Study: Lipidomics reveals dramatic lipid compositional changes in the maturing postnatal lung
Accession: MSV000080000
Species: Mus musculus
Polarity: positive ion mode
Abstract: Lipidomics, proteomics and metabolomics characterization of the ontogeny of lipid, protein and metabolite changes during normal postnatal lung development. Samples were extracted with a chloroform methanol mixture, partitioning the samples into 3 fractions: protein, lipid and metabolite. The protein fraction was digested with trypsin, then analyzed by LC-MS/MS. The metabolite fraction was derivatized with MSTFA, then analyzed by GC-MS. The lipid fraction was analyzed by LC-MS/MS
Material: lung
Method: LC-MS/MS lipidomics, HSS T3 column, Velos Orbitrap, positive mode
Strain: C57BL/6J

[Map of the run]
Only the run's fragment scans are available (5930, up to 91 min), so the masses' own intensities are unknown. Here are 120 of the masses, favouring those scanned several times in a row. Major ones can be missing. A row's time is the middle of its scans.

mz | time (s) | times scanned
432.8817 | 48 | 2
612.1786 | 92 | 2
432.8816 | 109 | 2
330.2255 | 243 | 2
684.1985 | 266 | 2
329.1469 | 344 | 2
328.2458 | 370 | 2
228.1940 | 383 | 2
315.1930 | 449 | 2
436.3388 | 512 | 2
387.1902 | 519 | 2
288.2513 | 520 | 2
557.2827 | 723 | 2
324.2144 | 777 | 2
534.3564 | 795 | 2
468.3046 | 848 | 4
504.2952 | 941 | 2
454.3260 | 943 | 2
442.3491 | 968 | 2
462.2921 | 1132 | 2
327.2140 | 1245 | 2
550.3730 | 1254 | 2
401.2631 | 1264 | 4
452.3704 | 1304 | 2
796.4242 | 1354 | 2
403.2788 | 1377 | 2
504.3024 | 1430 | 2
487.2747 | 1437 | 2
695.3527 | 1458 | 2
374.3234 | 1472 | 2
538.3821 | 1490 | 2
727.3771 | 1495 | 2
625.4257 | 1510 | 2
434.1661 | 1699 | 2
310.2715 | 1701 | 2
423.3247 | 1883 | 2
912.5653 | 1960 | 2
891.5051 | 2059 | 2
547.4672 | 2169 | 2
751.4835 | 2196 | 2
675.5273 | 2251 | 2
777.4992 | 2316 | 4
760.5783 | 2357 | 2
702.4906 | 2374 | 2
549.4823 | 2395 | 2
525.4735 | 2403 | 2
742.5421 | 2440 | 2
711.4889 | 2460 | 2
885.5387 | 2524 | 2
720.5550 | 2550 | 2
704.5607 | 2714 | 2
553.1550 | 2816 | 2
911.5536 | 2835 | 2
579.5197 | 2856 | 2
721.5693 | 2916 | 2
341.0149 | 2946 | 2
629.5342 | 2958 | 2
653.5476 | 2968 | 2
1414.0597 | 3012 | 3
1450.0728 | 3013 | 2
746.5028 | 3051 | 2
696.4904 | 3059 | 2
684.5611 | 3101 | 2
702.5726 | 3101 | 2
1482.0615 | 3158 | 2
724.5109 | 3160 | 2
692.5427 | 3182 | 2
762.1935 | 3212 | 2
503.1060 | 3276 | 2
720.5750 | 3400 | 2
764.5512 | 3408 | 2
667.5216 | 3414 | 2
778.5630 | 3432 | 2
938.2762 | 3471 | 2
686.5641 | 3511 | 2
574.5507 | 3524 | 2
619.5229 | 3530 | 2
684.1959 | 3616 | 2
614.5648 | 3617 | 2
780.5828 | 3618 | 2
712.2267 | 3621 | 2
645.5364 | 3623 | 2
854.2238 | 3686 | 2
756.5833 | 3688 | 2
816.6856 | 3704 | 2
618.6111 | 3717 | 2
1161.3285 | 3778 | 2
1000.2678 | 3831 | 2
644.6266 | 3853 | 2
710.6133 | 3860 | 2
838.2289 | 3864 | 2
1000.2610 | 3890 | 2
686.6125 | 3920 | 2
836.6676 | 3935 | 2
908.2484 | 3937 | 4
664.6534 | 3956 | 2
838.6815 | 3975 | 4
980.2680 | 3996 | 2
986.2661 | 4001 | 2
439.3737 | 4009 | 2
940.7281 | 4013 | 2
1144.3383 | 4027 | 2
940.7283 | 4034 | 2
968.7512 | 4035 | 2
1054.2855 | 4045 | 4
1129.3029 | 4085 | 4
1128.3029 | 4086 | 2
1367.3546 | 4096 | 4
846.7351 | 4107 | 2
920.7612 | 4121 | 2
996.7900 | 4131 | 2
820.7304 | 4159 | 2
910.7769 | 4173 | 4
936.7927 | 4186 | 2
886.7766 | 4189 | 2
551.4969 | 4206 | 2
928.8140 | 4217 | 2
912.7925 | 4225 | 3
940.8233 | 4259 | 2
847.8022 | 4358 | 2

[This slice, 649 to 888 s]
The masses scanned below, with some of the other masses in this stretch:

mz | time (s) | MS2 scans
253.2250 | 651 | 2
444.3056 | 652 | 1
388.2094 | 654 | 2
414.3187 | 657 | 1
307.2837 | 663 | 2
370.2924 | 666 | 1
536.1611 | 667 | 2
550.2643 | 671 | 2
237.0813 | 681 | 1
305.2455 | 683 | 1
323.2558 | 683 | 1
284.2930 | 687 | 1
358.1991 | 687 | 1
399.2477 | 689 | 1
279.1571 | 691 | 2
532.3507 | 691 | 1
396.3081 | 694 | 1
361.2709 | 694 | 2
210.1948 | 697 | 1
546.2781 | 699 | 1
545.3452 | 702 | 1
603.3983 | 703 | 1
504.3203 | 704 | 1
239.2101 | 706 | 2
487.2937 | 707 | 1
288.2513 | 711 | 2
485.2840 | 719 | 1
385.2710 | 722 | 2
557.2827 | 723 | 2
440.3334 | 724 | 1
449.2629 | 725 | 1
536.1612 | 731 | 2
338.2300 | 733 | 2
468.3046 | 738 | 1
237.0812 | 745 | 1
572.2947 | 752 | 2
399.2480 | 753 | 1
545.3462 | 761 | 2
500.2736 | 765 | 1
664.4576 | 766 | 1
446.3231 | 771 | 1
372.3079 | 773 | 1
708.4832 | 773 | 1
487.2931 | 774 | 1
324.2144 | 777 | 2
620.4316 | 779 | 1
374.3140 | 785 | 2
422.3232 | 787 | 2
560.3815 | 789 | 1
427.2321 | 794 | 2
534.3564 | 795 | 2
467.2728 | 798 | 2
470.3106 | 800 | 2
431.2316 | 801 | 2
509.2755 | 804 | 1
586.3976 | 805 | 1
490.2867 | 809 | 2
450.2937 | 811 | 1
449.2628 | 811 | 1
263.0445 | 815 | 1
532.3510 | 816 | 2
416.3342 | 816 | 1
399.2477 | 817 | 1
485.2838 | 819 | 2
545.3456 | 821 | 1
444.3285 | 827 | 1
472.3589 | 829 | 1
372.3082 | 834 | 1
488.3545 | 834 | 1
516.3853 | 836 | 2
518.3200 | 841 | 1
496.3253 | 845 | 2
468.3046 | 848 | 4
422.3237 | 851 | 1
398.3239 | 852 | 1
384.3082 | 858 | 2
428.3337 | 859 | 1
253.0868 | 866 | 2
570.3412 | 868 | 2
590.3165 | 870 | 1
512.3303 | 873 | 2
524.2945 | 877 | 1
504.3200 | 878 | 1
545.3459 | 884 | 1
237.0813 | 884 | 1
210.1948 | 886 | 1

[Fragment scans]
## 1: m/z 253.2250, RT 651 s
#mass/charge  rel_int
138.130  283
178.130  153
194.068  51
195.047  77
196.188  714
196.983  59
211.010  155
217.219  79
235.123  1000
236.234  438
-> Ion formula C15H29N2O+; adduct and structure open. This scan alone may not settle the call. Some main peaks are unassigned, so the spectrum may be mixed.

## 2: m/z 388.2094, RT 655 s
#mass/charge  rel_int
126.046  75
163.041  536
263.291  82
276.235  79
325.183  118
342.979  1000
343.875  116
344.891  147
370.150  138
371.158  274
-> Best ion formula, uncertain: C22H30NO5+. This scan alone may not settle the call. Some main peaks are unassigned, so the spectrum may be mixed.

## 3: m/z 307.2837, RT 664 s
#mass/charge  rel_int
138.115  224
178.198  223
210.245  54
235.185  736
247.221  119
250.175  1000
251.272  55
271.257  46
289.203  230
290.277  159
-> Ion formula C18H35N4+; adduct and structure open. This scan alone may not settle the call. Some main peaks are unassigned, so the spectrum may be mixed.

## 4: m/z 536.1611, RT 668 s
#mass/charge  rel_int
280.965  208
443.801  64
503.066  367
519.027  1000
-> Likely siloxane background ion. This scan alone may not settle the call.

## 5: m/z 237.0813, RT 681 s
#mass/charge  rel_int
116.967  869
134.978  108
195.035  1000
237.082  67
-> Likely inorganic or metal-containing ion.

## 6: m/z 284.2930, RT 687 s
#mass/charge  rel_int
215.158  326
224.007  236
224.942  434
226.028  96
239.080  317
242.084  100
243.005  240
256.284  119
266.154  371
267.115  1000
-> Best ion formula, uncertain: C18H38NO+. Some main peaks are unassigned, so the spectrum may be mixed.

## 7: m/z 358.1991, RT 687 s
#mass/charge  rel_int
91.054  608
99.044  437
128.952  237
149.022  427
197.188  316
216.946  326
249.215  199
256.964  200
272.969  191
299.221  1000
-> Low-mass fragments fit 99.044 C5H7O2+, 91.054 C7H7+.

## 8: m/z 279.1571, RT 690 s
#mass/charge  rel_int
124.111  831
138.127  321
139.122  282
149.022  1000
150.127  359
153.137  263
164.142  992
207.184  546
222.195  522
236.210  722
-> Best ion formula, uncertain: C16H23O4+.

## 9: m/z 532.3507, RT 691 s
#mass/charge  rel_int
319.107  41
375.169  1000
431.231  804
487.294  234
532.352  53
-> Losses from the precursor: C2H7N to 487.294. Formula candidates: C31H51NO4P+, score 0.35.

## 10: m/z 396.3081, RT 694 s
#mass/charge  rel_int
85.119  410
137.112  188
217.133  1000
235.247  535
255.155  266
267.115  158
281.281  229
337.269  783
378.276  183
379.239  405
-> Best ion formula, uncertain: C23H42NO4+. This scan alone may not settle the call.

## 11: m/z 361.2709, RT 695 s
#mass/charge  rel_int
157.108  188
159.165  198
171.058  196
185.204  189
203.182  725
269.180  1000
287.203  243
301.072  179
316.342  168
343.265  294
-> Best ion formula, uncertain: C23H37O3+. Some main peaks are unassigned, so the spectrum may be mixed.

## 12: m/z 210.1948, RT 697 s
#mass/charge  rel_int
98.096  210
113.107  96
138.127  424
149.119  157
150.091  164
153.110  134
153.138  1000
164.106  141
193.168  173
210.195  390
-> Ion C12H24N3+, likely [M+H]+ of C12H23N3; structure open.
Peak formulas, by exact mass: m/z 210.195 precursor; m/z 193.168 C12H21N2+ (NH3 lost); m/z 153.138 C9H17N2+ (C3H7N lost); m/z 149.119 C10H15N+•; m/z 138.127 C9H16N+ (C3H8N2 lost); m/z 113.107 C6H13N2+ (C6H11N lost); m/z 98.096 C6H12N+ (C6H12N2 lost)

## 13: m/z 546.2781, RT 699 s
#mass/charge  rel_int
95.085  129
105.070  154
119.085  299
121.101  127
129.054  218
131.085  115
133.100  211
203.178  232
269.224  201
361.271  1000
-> Ion formula C26H45NO9P+; adduct and structure open.
Peak formulas, by exact mass: m/z 361.271 C23H37O3+ (C3H8NO6P lost); m/z 269.224 C20H29+; m/z 203.178 C15H23+; m/z 133.100 C10H13+; m/z 131.085 C10H11+; m/z 129.054 C6H9O3+; m/z 121.101 C9H13+; m/z 119.085 C9H11+; m/z 105.070 C8H9+; m/z 95.085 C7H11+

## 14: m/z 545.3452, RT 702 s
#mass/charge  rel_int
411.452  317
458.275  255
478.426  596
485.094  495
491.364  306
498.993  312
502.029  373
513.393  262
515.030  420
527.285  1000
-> Best ion formula, uncertain: C31H50N2O4P+. Another ion of the same compound would help confirm this. Some main peaks are unassigned, so the spectrum may be mixed.

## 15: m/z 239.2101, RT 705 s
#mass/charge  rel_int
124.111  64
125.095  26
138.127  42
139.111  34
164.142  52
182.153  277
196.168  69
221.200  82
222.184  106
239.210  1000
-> Ion C14H27N2O+, likely [M+H]+ of C14H26N2O; structure open.
Peak formulas, by exact mass: m/z 239.210 precursor; m/z 222.184 C14H24NO+ (NH3 lost); m/z 221.200 C14H25N2+ (H2O lost); m/z 196.168 C12H22NO+ (C2H5N lost); m/z 182.153 C11H20NO+ (C3H7N lost); m/z 164.142 C11H18N+ (C3H9NO lost); m/z 139.111 C9H15O+ (C5H12N2 lost); m/z 138.127 C9H16N+ (C5H11NO lost); m/z 125.095 C8H13O+ (C6H14N2 lost); m/z 124.111 C8H14N+ (C6H13NO lost)

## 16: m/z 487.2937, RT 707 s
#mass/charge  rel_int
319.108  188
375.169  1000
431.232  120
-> Ion C29H44O4P+, likely [M+H]+ of C29H43O4P; structure open. Likely class: Organic phosphoric acids and derivatives.
Possible structures for C29H43O4P [M+H]+ (probability): CC(C)(C)c1cc2c(c(C(C)(C)C)c1)OP(=O)(O)Oc1c(cc(C(C)(C)C)cc1C(C)(C)C)C2 0.32; CC(C)(C)c1ccc2c(C(C)(C)C)c1Cc1c(C(C)(C)C)ccc(c1C(C)(C)C)OP(=O)(O)O2 0.04; COP1(=O)Oc2c(cc(C(C)(C)C)cc2C(C)(C)C)-c2cc(C(C)(C)C)cc(C(C)(C)C)c2O1 0.04; CC(C)(C)c1cc2c(c(C(C)(C)C)c1)Cc1c(cc(C(C)(C)C)cc1C(C)(C)C)OP(=O)(O)O2 0.04; none of these 0.56
Peak formulas, by exact mass: m/z 431.232 C25H36O4P+ (C4H8 lost); m/z 375.169 C21H28O4P+ (C8H16 lost); m/z 319.108 C17H20O4P+ (C12H24 lost)

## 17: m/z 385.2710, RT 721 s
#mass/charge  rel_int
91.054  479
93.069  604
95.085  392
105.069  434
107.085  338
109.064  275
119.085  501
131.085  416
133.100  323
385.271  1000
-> Ion formula C25H37O3+; adduct and structure open.
Peak formulas, by exact mass: m/z 385.271 precursor; m/z 133.100 C10H13+; m/z 131.085 C10H11+; m/z 119.085 C9H11+; m/z 109.064 C7H9O+; m/z 107.085 C8H11+; m/z 105.069 C8H9+; m/z 95.085 C7H11+; m/z 93.069 C7H9+; m/z 91.054 C7H7+

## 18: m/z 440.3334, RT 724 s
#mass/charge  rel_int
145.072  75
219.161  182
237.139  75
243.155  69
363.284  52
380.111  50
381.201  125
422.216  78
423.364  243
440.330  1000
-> Unknown.

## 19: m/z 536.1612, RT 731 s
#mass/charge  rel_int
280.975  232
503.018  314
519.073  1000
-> Likely siloxane background ion. This scan alone may not settle the call.

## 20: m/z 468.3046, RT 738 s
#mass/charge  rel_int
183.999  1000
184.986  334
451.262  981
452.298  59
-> Best ion formula, uncertain: C22H47NO7P+.

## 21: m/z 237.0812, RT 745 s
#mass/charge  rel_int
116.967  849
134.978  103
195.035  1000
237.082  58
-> Likely inorganic or metal-containing ion.

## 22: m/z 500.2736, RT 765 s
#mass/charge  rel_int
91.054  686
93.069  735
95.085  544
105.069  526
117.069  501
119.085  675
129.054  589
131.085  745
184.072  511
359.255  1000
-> Ion formula C25H43NO7P+; adduct and structure open. Likely class: Glycerophospholipids.
Peak formulas, by exact mass: m/z 359.255 C23H35O3+ (C2H8NO4P lost); m/z 184.072 C5H15NO4P+; m/z 131.085 C10H11+; m/z 129.054 C6H9O3+; m/z 119.085 C9H11+; m/z 117.069 C9H9+; m/z 105.069 C8H9+; m/z 95.085 C7H11+; m/z 93.069 C7H9+; m/z 91.054 C7H7+

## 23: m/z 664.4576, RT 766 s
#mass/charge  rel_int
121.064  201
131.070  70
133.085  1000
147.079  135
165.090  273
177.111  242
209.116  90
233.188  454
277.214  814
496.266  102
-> Ion C34H66NO11+, likely [M+NH4]+ of C34H62O11; structure open. Likely class: Benzene and substituted derivatives.
Possible structures for C34H62O11 [M+NH4]+ (probability): Oxtoxynol-10, CC(C)(C)CC(C)(C)c1ccc(OCCOCCOCCOCCOCCOCCOCCOCCOCCOCCO)cc1 0.47; CCCCCCCCc1ccc(OCCOCCOCCOCCOCCOCCOCCOCCOCCOCCO)cc1 0.09; CCCCCC(C)(C)c1ccc(OCCOCCOCCOCCOCCOCCOCCOCCOCCOCCO)cc1 0.03; none of these 0.41
Peak formulas, by exact mass: m/z 277.214 C18H29O2+; m/z 233.188 C16H25O+; m/z 209.116 C12H17O3+; m/z 177.111 C8H17O4+; m/z 165.090 C10H13O2+; m/z 147.079 C10H11O+; m/z 133.085 C6H13O3+; m/z 131.070 C6H11O3+; m/z 121.064 C8H9O+

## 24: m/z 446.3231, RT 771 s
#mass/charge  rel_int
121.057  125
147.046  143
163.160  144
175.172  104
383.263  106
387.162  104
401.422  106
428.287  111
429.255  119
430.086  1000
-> Best ion formula, uncertain: C27H44NO4+.

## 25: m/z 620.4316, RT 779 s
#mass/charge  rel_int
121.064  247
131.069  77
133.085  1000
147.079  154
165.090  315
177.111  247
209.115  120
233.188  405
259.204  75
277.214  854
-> Ion C32H62NO10+, likely [M+NH4]+ of C32H58O10; structure open. Likely class: Benzene and substituted derivatives.
Possible structures for C32H58O10 [M+NH4]+ (probability): Igepal CA, CC(C)(C)CC(C)(C)c1ccc(OCCOCCOCCOCCOCCOCCOCCOCCOCCO)cc1 0.44; CCCCCCCCc1ccc(OCCOCCOCCOCCOCCOCCOCCOCCOCCO)cc1 0.14; none of these 0.42
Peak formulas, by exact mass: m/z 277.214 C18H29O2+; m/z 259.204 C18H27O+; m/z 233.188 C16H25O+; m/z 209.115 C12H17O3+; m/z 177.111 C8H17O4+; m/z 165.090 C10H13O2+; m/z 147.079 C10H11O+; m/z 133.085 C6H13O3+; m/z 131.069 C6H11O3+; m/z 121.064 C8H9O+

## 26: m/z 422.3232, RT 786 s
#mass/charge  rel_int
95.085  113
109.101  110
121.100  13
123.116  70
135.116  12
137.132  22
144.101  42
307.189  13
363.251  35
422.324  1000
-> Ion formula C25H44NO4+; adduct and structure open.
Peak formulas, by exact mass: m/z 422.324 precursor; m/z 363.251 C22H35O4+ (C3H9N lost); m/z 307.189 C18H27O4+ (C7H17N lost); m/z 144.101 C7H14NO2+; m/z 137.132 C10H17+; m/z 135.116 C10H15+; m/z 123.116 C9H15+; m/z 121.100 C9H13+; m/z 109.101 C8H13+; m/z 95.085 C7H11+

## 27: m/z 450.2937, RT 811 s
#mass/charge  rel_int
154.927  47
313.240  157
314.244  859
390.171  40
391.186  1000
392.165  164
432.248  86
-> Ion formula C22H45NO6P+; adduct and structure open. This scan alone may not settle the call.

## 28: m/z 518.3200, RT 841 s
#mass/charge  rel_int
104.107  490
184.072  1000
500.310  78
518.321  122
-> LPC 18:3, C26H48NO7P, [M+H]+; lysophosphatidylcholine by its class-specific fragments.
Peak formulas, by exact mass: m/z 518.321 precursor; m/z 500.310 C26H47NO6P+ (H2O lost); m/z 184.072 C5H15NO4P+; m/z 104.107 C5H14NO+

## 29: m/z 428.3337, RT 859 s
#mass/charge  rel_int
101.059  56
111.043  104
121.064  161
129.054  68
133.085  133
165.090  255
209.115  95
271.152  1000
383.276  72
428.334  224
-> Ion C24H46NO5+, likely [M+NH4]+ of C24H42O5; structure open.
Peak formulas, by exact mass: m/z 428.334 precursor; m/z 383.276 C22H39O5+ (C2H7N lost); m/z 271.152 C14H23O5+ (C10H23N lost); m/z 209.115 C12H17O3+; m/z 165.090 C10H13O2+; m/z 129.054 C6H9O3+; m/z 121.064 C8H9O+; m/z 111.043 C6H7O2+; m/z 101.059 C5H9O2+

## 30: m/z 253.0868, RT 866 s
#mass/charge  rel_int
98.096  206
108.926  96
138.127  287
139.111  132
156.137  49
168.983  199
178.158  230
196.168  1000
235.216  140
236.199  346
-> Low-mass fragments fit 139.111 C9H15O+.

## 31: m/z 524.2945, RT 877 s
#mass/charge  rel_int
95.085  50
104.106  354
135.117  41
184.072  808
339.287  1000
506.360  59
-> Lipid LPS 18:1 (C24H46NO9P, [M+H]+); chains and positions are not fixed.
Peak formulas, by exact mass: m/z 339.287 C21H39O3+ (C3H8NO6P lost); m/z 184.072 C5H15NO4P+; m/z 135.117 C10H15+; m/z 104.106 C5H14NO+; m/z 95.085 C7H11+

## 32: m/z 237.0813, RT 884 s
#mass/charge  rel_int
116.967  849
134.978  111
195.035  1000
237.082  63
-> Likely inorganic or metal-containing ion.

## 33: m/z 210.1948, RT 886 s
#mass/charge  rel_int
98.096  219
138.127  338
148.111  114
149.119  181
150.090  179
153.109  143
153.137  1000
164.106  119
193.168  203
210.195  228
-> Ion C12H24N3+, likely [M+H]+ of C12H23N3; structure open.
Peak formulas, by exact mass: m/z 210.195 precursor; m/z 193.168 C12H21N2+ (NH3 lost); m/z 153.137 C9H17N2+ (C3H7N lost); m/z 149.119 C10H15N+•; m/z 138.127 C9H16N+ (C3H8N2 lost); m/z 98.096 C6H12N+ (C6H12N2 lost)

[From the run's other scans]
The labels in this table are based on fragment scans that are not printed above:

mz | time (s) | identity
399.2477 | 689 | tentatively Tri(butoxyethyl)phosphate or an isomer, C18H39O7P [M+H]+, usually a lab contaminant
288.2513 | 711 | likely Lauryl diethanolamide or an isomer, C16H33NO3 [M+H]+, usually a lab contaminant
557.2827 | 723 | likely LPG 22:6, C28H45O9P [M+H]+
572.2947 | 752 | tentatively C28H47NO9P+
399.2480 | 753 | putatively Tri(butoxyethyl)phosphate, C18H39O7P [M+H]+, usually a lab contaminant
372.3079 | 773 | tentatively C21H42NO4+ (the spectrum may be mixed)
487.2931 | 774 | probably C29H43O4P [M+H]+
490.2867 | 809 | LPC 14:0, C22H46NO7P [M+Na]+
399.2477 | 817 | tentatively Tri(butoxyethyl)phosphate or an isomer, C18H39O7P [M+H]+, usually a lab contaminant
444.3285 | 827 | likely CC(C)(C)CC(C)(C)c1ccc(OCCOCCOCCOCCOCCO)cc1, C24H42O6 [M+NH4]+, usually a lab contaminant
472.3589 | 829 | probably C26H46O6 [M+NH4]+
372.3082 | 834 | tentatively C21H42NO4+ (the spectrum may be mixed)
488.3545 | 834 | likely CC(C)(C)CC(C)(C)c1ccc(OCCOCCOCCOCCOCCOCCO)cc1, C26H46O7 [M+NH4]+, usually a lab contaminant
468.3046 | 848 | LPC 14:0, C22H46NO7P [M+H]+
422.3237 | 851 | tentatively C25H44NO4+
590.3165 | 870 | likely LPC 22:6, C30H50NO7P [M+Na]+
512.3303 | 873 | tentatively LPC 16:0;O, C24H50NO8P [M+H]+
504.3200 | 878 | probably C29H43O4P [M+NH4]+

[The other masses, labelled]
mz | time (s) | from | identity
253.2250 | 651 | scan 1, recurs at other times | probably C15H29N2O+ (the spectrum may be mixed) (perhaps background, or a peak's tail)
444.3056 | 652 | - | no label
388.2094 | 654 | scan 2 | tentatively C22H30NO5+ (the spectrum may be mixed)
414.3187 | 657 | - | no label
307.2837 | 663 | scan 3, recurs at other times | probably C18H35N4+ (the spectrum may be mixed) (perhaps background, or a peak's tail)
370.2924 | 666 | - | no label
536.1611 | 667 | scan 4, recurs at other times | probably a siloxane background ion (perhaps background, or a peak's tail)
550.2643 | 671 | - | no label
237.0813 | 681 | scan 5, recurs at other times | probably an inorganic or metal-containing ion (perhaps background, or a peak's tail)
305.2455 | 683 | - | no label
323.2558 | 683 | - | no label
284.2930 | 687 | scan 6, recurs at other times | tentatively C18H38NO+ (the spectrum may be mixed) (perhaps background, or a peak's tail)
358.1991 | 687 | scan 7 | no label
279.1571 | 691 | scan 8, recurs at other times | tentatively C16H23O4+ (perhaps background, or a peak's tail)
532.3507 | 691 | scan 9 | no label
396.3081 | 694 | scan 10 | tentatively C23H42NO4+
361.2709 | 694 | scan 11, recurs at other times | tentatively C23H37O3+ (the spectrum may be mixed) (perhaps background, or a peak's tail)
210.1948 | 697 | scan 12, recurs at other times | probably C12H23N3 [M+H]+ (perhaps background, or a peak's tail)
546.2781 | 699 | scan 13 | C26H45NO9P+
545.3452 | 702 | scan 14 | tentatively C31H50N2O4P+ (the spectrum may be mixed)
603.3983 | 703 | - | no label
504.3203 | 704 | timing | probably [M+NH4]+ of the molecule that gives 487.2937 (C29H43O4P)
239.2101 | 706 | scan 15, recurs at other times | probably C14H26N2O [M+H]+ (perhaps background, or a peak's tail)
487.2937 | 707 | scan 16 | probably C29H43O4P [M+H]+
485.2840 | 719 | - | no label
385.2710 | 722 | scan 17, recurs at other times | C25H37O3+ (perhaps background, or a peak's tail)
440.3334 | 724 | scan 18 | no label
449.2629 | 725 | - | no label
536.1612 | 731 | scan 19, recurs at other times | probably a siloxane background ion (perhaps background, or a peak's tail)
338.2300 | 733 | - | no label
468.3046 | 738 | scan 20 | tentatively C22H47NO7P+
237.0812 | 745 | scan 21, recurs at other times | probably an inorganic or metal-containing ion (perhaps background, or a peak's tail)
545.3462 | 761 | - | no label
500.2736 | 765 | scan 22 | C25H43NO7P+
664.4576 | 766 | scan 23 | probably C34H62O11 [M+NH4]+
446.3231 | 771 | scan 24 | tentatively C27H44NO4+
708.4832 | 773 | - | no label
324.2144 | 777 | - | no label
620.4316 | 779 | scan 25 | probably C32H58O10 [M+NH4]+
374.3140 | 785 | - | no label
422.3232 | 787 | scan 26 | C25H44NO4+
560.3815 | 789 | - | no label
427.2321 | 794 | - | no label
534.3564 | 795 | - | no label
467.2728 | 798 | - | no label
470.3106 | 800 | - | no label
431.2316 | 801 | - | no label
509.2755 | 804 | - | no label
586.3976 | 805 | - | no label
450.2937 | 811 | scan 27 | probably C22H45NO6P+
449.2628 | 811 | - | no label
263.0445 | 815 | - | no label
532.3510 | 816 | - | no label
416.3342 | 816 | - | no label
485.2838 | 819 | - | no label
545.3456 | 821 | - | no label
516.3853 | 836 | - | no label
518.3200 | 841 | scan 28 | LPC 18:3, C26H48NO7P [M+H]+
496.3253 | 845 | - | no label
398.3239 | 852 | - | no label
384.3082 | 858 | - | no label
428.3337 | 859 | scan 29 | probably C24H42O5 [M+NH4]+
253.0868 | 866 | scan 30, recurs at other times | no label (perhaps background, or a peak's tail)
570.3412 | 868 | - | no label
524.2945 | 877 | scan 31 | LPS 18:1, C24H46NO9P [M+H]+
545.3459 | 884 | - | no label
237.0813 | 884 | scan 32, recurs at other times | probably an inorganic or metal-containing ion (perhaps background, or a peak's tail)
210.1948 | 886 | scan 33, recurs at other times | probably C12H23N3 [M+H]+ (perhaps background, or a peak's tail)

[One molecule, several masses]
- At 707 s, 2 masses probably come from one molecule, C29H43O4P: 487.2937 [M+H]+ and 504.3203 [M+NH4]+.